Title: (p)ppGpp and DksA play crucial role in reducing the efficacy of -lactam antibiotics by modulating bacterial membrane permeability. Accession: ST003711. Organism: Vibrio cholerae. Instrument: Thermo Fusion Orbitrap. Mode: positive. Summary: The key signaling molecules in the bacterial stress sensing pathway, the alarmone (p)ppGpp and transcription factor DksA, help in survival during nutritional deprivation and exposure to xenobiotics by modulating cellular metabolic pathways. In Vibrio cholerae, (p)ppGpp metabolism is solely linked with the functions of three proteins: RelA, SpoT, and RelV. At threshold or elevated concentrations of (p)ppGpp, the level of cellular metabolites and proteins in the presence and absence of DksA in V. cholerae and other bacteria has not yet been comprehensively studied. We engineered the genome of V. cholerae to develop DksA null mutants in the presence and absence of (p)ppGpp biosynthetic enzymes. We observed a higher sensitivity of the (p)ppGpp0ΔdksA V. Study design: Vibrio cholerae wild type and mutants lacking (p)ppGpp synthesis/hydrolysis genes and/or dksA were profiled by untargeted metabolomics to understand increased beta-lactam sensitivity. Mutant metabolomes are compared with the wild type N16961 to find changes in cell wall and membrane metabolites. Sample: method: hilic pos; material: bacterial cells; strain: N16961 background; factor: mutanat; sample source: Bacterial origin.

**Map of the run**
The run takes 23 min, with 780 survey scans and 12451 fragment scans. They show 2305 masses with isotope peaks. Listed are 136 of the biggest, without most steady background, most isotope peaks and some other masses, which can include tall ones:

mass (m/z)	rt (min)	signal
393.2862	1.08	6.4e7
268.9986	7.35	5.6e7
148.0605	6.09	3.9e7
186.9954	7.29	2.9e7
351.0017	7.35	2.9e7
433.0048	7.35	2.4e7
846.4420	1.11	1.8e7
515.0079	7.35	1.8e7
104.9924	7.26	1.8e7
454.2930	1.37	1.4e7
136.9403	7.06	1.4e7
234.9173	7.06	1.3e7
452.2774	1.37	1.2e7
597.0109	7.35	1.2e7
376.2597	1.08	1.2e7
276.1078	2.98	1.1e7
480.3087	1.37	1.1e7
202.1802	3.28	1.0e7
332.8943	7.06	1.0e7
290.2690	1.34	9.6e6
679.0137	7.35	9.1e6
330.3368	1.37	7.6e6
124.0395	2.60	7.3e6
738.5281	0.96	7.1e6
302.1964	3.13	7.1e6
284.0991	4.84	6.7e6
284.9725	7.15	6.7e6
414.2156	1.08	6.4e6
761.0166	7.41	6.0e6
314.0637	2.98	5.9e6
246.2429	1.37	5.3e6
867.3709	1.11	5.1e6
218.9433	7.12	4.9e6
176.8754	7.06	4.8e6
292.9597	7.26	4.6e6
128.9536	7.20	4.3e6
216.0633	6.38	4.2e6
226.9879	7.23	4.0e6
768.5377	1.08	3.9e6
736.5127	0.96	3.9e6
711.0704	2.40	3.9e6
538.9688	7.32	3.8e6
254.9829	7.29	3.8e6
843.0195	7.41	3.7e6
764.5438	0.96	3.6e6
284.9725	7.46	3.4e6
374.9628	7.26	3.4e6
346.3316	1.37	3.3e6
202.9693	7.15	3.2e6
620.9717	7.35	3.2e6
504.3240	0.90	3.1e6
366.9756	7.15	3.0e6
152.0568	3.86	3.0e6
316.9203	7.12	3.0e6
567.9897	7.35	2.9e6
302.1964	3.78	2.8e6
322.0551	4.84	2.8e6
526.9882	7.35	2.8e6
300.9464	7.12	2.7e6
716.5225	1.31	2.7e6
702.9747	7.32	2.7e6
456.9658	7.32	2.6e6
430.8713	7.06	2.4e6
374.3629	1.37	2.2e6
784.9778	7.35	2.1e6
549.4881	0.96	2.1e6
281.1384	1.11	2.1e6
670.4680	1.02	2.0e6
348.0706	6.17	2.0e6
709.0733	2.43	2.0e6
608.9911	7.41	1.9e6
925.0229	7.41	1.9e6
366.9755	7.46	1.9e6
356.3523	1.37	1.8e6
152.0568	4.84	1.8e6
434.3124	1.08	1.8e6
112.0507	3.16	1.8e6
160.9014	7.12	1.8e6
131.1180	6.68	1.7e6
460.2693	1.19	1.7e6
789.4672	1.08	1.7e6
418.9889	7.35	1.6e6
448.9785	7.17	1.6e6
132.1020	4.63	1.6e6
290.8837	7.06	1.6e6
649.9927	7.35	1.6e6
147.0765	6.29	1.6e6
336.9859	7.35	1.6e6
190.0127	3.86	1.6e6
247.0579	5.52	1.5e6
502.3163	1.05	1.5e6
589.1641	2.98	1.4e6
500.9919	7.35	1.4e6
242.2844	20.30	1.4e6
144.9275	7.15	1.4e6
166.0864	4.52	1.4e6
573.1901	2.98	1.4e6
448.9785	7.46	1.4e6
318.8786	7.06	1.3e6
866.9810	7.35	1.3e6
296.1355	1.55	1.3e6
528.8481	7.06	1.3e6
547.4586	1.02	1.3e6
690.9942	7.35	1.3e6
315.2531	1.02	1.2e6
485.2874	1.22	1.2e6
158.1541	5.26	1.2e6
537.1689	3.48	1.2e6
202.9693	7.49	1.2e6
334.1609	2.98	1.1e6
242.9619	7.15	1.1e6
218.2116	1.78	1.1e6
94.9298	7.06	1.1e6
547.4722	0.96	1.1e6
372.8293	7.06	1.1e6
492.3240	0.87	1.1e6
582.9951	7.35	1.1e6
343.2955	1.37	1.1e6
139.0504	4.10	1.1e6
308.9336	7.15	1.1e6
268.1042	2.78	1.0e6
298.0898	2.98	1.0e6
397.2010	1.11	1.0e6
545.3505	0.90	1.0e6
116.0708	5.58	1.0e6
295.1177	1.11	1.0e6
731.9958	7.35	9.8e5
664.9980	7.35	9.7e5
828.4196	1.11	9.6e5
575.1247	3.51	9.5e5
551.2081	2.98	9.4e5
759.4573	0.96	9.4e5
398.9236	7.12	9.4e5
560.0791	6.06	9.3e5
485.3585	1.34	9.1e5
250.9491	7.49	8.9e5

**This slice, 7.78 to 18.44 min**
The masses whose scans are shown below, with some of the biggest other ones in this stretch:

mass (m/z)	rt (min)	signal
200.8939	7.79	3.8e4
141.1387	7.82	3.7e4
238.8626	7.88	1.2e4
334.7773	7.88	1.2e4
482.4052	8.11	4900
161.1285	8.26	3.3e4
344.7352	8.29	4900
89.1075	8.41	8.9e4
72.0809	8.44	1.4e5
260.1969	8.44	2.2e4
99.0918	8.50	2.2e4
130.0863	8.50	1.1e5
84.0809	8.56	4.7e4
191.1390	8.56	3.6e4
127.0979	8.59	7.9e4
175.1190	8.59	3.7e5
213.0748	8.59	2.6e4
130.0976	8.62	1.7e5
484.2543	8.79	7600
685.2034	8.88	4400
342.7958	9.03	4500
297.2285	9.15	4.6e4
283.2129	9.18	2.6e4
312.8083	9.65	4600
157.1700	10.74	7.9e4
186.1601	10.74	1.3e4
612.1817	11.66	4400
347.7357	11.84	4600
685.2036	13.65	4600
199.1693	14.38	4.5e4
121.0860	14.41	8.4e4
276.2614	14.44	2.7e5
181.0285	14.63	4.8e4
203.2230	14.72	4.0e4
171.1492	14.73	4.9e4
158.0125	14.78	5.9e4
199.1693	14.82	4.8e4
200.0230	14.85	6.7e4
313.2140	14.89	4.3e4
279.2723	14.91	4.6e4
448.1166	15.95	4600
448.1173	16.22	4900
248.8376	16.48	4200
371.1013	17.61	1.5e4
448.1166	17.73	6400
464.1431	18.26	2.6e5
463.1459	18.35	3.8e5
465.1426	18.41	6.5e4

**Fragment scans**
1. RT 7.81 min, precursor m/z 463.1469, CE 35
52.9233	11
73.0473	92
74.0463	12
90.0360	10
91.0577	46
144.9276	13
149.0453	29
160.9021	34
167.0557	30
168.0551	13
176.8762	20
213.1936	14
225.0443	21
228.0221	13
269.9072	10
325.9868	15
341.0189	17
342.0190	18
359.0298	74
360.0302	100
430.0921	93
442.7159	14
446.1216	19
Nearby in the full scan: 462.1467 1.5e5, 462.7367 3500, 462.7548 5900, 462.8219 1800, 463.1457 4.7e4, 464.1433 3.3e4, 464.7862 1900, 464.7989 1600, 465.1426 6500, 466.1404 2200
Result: Reads as siloxane background ion.

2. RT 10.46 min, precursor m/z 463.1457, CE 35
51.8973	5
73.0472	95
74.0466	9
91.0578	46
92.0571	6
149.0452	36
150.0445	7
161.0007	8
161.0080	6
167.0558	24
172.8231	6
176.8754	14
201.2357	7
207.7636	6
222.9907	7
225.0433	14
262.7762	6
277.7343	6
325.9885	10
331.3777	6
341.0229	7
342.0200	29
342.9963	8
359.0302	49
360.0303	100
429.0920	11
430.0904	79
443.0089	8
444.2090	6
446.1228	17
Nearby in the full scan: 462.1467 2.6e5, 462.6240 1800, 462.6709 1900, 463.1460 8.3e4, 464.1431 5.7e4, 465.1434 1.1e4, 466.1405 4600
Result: Reads as siloxane background ion.

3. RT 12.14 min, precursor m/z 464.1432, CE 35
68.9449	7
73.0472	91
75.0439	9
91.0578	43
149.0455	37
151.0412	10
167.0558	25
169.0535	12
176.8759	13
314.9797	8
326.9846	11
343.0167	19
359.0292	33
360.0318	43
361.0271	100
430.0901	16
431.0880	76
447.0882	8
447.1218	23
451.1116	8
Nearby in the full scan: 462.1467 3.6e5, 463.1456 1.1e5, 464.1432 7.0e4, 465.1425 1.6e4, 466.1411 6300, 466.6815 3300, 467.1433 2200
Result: Unassigned.

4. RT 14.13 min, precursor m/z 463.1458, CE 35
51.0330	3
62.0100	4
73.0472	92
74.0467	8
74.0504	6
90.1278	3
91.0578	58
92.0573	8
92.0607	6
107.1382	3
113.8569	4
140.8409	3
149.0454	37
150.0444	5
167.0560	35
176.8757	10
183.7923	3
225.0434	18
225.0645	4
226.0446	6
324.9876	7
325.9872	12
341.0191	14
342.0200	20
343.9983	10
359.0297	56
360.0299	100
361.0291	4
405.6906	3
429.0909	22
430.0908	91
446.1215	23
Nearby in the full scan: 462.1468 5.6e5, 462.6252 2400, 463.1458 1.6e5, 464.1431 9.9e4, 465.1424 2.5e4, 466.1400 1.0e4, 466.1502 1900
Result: Reads as siloxane background ion.

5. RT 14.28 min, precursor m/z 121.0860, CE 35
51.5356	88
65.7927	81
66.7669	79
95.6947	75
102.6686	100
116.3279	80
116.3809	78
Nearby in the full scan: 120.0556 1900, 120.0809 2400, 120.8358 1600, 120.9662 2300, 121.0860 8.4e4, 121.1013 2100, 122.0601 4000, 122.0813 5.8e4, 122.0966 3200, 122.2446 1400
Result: Composition C5H13O3+; not identified further. A better scan would help confirm this. Much of the strong signal is not assigned to this ion.

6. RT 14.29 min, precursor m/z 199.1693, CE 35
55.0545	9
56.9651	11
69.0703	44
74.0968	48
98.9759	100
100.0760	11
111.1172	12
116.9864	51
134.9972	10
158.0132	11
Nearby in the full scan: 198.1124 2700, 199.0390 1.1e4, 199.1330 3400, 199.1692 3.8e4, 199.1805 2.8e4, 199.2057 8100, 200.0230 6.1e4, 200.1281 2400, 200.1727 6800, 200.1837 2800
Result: Fragment formulas: 111.1172 C8H15+, 69.0703 C5H9+, 55.0545 C4H7+. Tentative composition C12H23O2+. Much of the strong signal is not assigned to this ion. The spectrum may be mixed.

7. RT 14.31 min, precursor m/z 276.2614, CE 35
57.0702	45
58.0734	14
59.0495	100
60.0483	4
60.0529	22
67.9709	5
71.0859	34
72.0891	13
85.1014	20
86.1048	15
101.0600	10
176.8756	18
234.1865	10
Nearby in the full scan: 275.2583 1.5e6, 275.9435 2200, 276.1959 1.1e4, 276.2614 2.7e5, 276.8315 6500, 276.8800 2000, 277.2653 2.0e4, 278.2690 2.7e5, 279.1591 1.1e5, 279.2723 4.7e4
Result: C16H35O3+; most likely C16H34O3 as [M+H]+. No structure assigned. The selected precursor is its M+1 isotope peak.

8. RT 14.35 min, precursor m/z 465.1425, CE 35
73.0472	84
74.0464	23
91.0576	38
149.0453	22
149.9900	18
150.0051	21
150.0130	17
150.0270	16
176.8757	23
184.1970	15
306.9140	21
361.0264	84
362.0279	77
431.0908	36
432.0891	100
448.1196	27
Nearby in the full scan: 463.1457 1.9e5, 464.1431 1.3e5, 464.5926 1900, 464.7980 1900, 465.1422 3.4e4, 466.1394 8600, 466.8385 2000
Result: Reads as metal adduct ion.

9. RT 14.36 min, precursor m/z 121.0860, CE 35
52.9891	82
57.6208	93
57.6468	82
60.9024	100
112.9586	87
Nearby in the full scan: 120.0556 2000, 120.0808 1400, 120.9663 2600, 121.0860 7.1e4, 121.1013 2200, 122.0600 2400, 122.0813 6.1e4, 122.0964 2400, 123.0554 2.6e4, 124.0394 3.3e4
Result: Tentative composition C5H13O3+. Much of the strong signal is not assigned to this ion.

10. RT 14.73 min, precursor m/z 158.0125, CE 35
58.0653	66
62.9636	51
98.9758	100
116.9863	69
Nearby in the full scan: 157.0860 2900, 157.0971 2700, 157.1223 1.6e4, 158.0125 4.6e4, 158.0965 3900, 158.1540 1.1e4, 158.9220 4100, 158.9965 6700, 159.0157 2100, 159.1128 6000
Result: Reads as inorganic or metal-containing ion.

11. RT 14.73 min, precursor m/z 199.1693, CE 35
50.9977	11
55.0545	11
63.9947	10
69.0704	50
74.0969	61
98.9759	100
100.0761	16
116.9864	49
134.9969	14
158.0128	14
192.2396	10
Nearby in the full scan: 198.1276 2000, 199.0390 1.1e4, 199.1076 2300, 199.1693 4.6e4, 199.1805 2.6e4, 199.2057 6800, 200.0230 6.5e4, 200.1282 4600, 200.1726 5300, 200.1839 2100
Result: Assigned ions: 69.0704 C5H9+, 55.0545 C4H7+. Tentative composition C12H23O2+. Much of the strong signal is not assigned to this ion. The spectrum may be mixed.

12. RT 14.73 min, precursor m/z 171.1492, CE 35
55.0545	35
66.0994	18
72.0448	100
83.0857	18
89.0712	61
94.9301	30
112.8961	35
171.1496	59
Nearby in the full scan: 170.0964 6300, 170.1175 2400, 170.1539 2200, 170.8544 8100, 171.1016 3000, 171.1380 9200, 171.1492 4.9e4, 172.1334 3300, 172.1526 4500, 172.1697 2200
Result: Assigned ions: 89.0712 C3H9N2O+, 72.0448 C3H6NO+, 55.0545 C4H7+. [M+H]+ of C9H18N2O; best candidate, uncertain: 3-Cyclohexyl-1,1-dimethylurea, CN(C)C(=O)NC1CCCCC1.
Possible structures for C9H18N2O [M+H]+ (probability): 3-Cyclohexyl-1,1-dimethylurea, CN(C)C(=O)NC1CCCCC1 0.60 | N,N,4,4,6-pentamethyl-5,6-dihydro-1,3-oxazin-2-amine, CC1CC(C)(C)N=C(N(C)C)O1 0.05 | none of these 0.35

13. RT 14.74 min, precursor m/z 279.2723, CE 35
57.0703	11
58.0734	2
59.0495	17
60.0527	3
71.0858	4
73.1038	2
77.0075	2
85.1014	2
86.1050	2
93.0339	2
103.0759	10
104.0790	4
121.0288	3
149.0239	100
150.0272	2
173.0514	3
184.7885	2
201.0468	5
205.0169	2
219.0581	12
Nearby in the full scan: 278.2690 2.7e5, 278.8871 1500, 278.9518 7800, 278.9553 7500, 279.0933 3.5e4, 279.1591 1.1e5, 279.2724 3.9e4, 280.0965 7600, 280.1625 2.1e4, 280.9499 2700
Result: Composition C15H36NO3+; not identified further. The selected precursor is its M+1 isotope peak. The spectrum may be mixed.

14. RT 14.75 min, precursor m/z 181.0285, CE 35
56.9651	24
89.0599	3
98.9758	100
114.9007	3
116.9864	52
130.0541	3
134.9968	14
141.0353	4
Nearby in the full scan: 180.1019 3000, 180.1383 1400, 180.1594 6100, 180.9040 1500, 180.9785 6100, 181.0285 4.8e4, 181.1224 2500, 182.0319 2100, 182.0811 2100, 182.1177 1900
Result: Reads as inorganic or metal-containing ion.

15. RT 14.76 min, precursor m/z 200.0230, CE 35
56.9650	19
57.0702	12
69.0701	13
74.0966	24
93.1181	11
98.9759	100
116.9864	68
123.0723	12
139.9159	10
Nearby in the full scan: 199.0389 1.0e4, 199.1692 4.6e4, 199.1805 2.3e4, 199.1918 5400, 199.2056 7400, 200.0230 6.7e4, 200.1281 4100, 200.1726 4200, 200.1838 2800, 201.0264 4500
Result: Reads as inorganic or metal-containing ion.

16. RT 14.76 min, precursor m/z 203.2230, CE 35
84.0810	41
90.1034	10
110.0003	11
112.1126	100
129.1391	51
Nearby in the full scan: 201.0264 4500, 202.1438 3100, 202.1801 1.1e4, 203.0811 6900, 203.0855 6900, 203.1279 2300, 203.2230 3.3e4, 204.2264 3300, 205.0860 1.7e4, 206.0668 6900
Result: Fragment formulas: 129.1391 C7H17N2+, 90.1034 C3H12N3+, 84.0810 C5H10N+. C10H27N4+; most likely C10H26N4 as [M+H]+. No structure assigned. Much of the strong signal is not assigned to this ion.

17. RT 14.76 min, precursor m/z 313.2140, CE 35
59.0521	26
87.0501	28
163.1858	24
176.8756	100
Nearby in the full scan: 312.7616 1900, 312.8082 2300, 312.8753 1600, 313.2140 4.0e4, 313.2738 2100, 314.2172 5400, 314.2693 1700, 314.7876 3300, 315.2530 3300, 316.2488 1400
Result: Composition C16H34KO3+; not identified further. Another ion of the same compound would help confirm this. Much of the strong signal is not assigned to this ion.

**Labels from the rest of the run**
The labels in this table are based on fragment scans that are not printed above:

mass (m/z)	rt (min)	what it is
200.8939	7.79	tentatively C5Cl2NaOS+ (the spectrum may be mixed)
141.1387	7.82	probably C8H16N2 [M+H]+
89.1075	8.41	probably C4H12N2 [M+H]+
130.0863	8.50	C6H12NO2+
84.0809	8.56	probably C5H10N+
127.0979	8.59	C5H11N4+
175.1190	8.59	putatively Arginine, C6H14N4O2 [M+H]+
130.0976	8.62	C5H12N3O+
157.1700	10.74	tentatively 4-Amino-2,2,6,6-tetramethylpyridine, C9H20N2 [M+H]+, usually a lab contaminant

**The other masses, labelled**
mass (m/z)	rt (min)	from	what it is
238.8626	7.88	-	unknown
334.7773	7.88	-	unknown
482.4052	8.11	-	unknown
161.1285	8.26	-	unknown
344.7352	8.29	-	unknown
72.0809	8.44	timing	probably [M+H-NH3]+ of the molecule that gives 89.1075 (C4H12N2)
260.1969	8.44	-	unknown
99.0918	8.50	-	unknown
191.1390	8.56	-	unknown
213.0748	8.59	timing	probably [M+K]+ of the molecule that gives 175.1190 (putatively Arginine)
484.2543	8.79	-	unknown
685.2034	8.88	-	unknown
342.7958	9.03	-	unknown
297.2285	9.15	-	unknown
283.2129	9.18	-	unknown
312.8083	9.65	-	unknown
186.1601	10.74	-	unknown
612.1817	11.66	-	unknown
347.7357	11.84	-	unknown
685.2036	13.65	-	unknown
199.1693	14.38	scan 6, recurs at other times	tentatively C12H23O2+ (the spectrum may be mixed) (perhaps background, or a peak's tail)
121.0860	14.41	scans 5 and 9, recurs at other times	probably C5H13O3+ (the spectrum may be mixed) (perhaps background, or a peak's tail)
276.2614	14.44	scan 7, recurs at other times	perhaps an isotope peak of C16H35O3+ (perhaps background, or a peak's tail)
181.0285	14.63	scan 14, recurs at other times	probably an inorganic or metal-containing ion (perhaps background, or a peak's tail)
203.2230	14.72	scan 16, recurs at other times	probably C10H26N4 [M+H]+ (the spectrum may be mixed) (perhaps background, or a peak's tail)
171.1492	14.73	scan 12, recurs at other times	tentatively 3-Cyclohexyl-1,1-dimethylurea, C9H18N2O [M+H]+ (perhaps background, or a peak's tail)
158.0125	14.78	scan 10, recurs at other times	probably an inorganic or metal-containing ion (perhaps background, or a peak's tail)
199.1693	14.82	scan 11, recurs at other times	tentatively C12H23O2+ (the spectrum may be mixed) (perhaps background, or a peak's tail)
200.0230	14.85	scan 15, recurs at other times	probably an inorganic or metal-containing ion (perhaps background, or a peak's tail)
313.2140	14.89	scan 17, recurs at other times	probably C16H34KO3+ (the spectrum may be mixed) (perhaps background, or a peak's tail)
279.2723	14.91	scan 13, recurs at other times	perhaps an isotope peak of C15H36NO3+ (perhaps background, or a peak's tail)
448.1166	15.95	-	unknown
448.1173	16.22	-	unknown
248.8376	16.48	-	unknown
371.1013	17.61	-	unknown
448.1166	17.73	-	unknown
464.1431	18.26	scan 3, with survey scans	probably an isotope peak of 462.1469
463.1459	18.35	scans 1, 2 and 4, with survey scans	probably an isotope peak of 462.1469
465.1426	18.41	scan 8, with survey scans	probably an isotope peak of 462.1469

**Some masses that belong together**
- At 8.41 min, 2 masses probably come from one molecule, C4H12N2: 89.1075 [M+H]+ and 72.0809 [M+H-NH3]+.
- At 8.59 min, 2 masses probably come from one molecule, putatively Arginine (C6H14N4O2): 175.1190 [M+H]+ and 213.0748 [M+K]+.